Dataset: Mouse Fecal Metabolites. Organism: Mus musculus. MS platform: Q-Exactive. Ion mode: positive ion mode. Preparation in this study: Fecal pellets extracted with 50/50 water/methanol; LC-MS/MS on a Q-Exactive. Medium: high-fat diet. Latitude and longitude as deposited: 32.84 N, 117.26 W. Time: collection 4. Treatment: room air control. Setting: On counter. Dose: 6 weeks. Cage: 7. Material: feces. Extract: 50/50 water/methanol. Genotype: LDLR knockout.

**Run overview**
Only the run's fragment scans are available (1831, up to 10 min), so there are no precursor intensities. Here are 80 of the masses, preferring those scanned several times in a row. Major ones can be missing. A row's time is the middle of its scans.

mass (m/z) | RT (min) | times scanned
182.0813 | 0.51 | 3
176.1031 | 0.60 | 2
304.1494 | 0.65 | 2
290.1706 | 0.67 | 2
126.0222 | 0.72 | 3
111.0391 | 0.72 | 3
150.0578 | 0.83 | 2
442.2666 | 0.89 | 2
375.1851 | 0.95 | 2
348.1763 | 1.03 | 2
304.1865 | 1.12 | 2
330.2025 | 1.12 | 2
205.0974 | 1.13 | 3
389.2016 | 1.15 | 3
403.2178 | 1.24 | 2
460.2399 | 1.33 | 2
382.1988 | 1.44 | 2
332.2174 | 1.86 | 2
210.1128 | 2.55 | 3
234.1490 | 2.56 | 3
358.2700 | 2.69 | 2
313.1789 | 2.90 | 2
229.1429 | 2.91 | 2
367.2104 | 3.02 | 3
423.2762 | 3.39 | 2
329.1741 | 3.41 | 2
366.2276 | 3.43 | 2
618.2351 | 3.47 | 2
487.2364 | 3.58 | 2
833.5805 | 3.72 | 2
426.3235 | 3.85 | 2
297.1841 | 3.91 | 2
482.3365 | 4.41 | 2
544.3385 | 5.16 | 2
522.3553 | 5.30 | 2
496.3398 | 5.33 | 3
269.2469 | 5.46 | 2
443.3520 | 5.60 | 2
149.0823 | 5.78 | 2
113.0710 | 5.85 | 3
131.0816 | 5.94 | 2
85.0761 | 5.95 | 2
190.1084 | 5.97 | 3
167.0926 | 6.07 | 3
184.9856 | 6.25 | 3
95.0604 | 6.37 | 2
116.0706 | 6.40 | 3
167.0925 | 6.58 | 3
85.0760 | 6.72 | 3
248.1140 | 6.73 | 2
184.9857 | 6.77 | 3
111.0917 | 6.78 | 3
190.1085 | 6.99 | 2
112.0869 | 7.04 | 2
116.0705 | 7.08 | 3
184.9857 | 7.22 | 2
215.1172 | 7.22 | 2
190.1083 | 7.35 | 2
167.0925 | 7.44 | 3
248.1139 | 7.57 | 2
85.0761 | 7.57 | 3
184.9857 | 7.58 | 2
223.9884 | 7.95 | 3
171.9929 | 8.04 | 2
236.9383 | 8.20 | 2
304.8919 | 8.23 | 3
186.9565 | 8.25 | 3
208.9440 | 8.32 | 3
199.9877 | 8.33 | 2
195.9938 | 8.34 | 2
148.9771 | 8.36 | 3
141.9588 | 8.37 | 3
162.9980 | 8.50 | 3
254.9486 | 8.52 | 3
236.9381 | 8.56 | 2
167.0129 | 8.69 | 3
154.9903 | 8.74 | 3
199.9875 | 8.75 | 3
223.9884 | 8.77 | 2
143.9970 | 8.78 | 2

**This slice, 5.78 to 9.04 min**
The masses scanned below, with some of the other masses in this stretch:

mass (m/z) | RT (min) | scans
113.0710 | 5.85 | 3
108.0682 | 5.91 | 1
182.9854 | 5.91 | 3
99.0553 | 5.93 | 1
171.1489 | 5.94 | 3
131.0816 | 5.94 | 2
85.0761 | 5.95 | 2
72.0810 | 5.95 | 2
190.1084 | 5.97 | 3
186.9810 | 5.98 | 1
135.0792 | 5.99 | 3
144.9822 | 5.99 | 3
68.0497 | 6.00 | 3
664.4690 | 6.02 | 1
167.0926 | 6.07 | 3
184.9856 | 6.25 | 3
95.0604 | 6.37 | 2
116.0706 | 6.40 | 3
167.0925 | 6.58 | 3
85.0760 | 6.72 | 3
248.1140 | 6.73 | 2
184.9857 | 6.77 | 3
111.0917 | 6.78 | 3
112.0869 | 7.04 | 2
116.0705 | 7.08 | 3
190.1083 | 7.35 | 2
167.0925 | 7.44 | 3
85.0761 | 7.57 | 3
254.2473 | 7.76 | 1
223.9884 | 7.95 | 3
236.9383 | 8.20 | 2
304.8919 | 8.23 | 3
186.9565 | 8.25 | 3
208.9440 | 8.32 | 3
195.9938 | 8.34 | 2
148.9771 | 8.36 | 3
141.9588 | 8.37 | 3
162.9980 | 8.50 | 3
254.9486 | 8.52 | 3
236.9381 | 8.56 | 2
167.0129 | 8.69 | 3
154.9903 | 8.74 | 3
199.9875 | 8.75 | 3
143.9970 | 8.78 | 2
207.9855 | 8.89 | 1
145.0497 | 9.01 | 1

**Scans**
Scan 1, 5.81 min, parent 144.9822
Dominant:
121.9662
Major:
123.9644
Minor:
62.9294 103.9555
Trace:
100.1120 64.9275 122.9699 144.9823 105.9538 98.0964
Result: Likely inorganic or metal-containing ion. Estimated probability 0.80.

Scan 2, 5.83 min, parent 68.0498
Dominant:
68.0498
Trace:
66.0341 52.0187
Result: C4H6N+; most likely C4H5N as [M+H]+. No structure assigned.

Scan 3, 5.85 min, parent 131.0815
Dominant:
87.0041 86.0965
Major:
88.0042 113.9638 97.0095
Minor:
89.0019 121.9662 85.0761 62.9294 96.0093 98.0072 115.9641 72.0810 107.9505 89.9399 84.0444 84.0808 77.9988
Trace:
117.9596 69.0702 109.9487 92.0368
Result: Composition C5H11N2O2+; not identified further. A better scan would help confirm this. Some main peaks are unassigned, so the spectrum may be mixed.

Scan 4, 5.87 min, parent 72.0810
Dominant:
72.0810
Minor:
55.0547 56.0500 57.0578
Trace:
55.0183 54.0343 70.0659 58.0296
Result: C4H10N+; most likely C4H9N as [M+H]+. No structure assigned. Estimated probability 0.91.
Ranked candidates for C4H9N [M+H]+: 0.26 Pyrrolidine, C1CCNC1; 0.08 3-Buten-1-amine, C=CCCN; 0.03 cyclopropyl(methanidyl)azanium, [CH2-][NH2+]C1CC1; 0.63 not listed
Annotated peaks: 55.0547 = C4H7+; 56.0500 = C3H6N+; 72.0810 = C4H10N+ precursor

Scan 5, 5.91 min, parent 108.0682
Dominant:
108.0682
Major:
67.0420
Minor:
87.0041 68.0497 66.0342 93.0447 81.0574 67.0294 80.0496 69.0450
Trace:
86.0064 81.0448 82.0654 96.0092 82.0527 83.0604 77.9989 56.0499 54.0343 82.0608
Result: Precursor loses HCN to 81.0574. Low-mass fragments fit 81.0448 C4H5N2+, 80.0496 C5H6N+, 69.0450 C3H5N2+, 68.0497 C4H6N+, 67.0294 C3H3N2+, 66.0342 C4H4N+.

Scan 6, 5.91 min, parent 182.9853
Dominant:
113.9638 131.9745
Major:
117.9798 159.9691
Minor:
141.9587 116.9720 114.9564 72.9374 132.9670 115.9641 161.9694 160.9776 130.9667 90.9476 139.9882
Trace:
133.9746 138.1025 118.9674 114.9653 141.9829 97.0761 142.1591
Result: Likely inorganic or metal-containing ion. Estimated probability 0.80.

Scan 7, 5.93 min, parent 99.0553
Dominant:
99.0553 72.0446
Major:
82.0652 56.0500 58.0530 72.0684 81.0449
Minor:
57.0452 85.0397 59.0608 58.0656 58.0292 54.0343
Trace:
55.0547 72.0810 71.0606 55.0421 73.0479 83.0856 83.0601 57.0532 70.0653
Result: C4H7N2O+; most likely C4H6N2O as [M+H]+. No structure assigned. Estimated probability 0.90.
Annotated peaks: 54.0343 = C3H4N+; 56.0500 = C3H6N+; 57.0452 = C2H5N2+; 58.0292 = C2H4NO+; 71.0606 = C3H7N2+; 72.0446 = C3H6NO+; 81.0449 = C4H5N2+; 85.0397 = C3H5N2O+; 99.0553 = C4H7N2O+ precursor

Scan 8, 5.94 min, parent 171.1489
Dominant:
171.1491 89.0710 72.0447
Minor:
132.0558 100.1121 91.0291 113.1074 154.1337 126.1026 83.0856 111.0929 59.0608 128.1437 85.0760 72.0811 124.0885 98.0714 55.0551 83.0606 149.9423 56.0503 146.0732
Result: C9H19N2O+; most likely C9H18N2O as [M+H]+. No structure assigned. Estimated probability 0.88.
Ranked candidates for C9H18N2O [M+H]+: 0.10 3-Cyclohexyl-1,1-dimethylurea, CN(C)C(=O)NC1CCCCC1; 0.90 not listed
Annotated peaks: 55.0551 = C4H7+; 56.0503 = C3H6N+; 59.0608 = C2H7N2+; 72.0447 = C3H6NO+; 72.0811 = C4H10N+; 83.0606 = C4H7N2+; 83.0856 = C6H11+; 85.0760 = C4H9N2+; 89.0710 = C3H9N2O+; 100.1121 = C6H14N+; 111.0929 = C6H11N2+; 113.1074 = C6H13N2+; 128.1437 = C8H18N+; 171.1491 = C9H19N2O+ precursor

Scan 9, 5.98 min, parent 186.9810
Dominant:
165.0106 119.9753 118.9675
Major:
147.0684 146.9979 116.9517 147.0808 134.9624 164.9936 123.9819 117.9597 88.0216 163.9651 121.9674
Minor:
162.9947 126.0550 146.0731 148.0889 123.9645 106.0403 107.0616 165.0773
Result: No confident match or formula.

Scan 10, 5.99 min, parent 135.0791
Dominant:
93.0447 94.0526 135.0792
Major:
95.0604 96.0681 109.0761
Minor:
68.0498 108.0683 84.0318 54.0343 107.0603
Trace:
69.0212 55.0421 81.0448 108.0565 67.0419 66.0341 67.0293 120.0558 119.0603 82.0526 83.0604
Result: Precursor loses HCN to 108.0683. Low-mass fragments fit 95.0604 C5H7N2+, 68.0498 C4H6N+.

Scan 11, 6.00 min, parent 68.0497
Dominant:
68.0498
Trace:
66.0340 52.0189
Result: C4H6N+; most likely C4H5N as [M+H]+. No structure assigned.

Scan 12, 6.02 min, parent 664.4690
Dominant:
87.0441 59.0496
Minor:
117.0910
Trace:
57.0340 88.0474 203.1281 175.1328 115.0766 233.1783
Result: Low-mass fragments fit 87.0441 C4H7O2+, 59.0496 C3H7O+. Tentative formulas, best first: C38H67NO6P+, score 0.42.

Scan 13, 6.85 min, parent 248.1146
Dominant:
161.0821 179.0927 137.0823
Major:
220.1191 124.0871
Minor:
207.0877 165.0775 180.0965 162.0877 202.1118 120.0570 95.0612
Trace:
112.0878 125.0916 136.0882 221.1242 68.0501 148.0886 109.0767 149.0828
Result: Ion formula probably C11H14N5O2+. Estimated probability 0.61.
Annotated peaks: 95.0612 = C5H7N2+; 112.0878 = C5H10N3+; 124.0871 = C6H10N3+; 137.0823 = C6H9N4+; 161.0821 = C8H9N4+; 165.0775 = C7H9N4O+; 179.0927 = C8H11N4O+; 207.0877 = C9H11N4O2+; 220.1191 = C10H14N5O+

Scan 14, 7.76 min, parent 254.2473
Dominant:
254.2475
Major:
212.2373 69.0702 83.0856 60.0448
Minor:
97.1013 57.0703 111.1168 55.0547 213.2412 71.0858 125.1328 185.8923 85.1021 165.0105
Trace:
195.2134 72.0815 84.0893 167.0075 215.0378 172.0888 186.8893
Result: C16H32NO+; most likely C16H31NO as [M+H]+. No structure assigned. Estimated probability 0.81.
Annotated peaks: 55.0547 = C4H7+; 57.0703 = C4H9+; 60.0448 = C2H6NO+; 69.0702 = C5H9+; 71.0858 = C5H11+; 72.0815 = C4H10N+; 83.0856 = C6H11+; 85.1021 = C6H13+; 97.1013 = C7H13+; 111.1168 = C8H15+; 125.1328 = C9H17+; 212.2373 = C14H30N+; 254.2475 = C16H32NO+ precursor

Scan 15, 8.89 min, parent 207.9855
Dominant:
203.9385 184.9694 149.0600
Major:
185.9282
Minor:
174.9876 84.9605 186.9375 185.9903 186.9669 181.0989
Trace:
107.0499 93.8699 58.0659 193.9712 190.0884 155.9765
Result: Likely inorganic or metal-containing ion. Estimated probability 0.80.

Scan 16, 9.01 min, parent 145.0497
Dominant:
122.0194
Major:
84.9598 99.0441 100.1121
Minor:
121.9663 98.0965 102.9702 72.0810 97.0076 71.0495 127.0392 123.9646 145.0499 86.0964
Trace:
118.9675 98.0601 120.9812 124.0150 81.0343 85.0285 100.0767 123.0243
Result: Composition C6H9O4+; not identified further. Some main peaks are unassigned, so the spectrum may be mixed.

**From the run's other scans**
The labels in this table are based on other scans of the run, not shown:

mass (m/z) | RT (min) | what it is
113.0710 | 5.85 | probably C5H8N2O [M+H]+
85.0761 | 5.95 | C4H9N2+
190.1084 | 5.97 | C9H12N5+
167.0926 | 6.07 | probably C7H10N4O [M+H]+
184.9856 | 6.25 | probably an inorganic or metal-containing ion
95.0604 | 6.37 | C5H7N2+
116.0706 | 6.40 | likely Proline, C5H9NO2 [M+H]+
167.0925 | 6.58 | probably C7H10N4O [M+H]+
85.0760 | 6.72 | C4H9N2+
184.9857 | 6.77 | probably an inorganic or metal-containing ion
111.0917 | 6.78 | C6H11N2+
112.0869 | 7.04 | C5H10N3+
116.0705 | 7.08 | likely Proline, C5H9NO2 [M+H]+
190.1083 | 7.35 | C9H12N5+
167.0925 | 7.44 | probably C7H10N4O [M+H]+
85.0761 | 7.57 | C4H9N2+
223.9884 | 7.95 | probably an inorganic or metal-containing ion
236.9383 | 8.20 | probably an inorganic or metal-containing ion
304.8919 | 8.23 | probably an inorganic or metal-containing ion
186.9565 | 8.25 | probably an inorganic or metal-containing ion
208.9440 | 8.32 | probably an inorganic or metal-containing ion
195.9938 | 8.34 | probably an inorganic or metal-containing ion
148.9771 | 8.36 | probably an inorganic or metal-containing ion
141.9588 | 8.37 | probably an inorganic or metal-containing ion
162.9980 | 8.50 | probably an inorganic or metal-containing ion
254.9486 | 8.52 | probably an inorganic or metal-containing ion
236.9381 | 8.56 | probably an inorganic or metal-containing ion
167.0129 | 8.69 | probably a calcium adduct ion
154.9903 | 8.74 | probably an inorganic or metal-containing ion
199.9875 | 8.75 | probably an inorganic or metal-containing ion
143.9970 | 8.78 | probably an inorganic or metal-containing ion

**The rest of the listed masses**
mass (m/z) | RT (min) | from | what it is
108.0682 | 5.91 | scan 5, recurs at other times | unknown (perhaps background, or a peak's tail)
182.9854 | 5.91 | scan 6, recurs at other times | probably an inorganic or metal-containing ion (perhaps background, or a peak's tail)
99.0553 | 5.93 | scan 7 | probably C4H6N2O [M+H]+
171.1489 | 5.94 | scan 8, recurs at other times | probably C9H18N2O [M+H]+ (perhaps background, or a peak's tail)
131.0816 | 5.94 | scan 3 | probably C5H11N2O2+ (the spectrum may be mixed)
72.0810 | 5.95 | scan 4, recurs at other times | probably C4H9N [M+H]+ (perhaps background, or a peak's tail)
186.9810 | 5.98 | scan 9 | unknown
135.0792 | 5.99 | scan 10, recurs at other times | unknown (perhaps background, or a peak's tail)
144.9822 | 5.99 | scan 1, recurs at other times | probably an inorganic or metal-containing ion (perhaps background, or a peak's tail)
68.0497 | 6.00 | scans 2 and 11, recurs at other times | probably C4H5N [M+H]+ (perhaps background, or a peak's tail)
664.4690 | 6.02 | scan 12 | unknown
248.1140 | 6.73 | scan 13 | tentatively C11H14N5O2+
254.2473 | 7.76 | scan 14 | probably C16H31NO [M+H]+
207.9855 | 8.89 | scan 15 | probably an inorganic or metal-containing ion
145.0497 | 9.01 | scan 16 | probably C6H9O4+ (the spectrum may be mixed)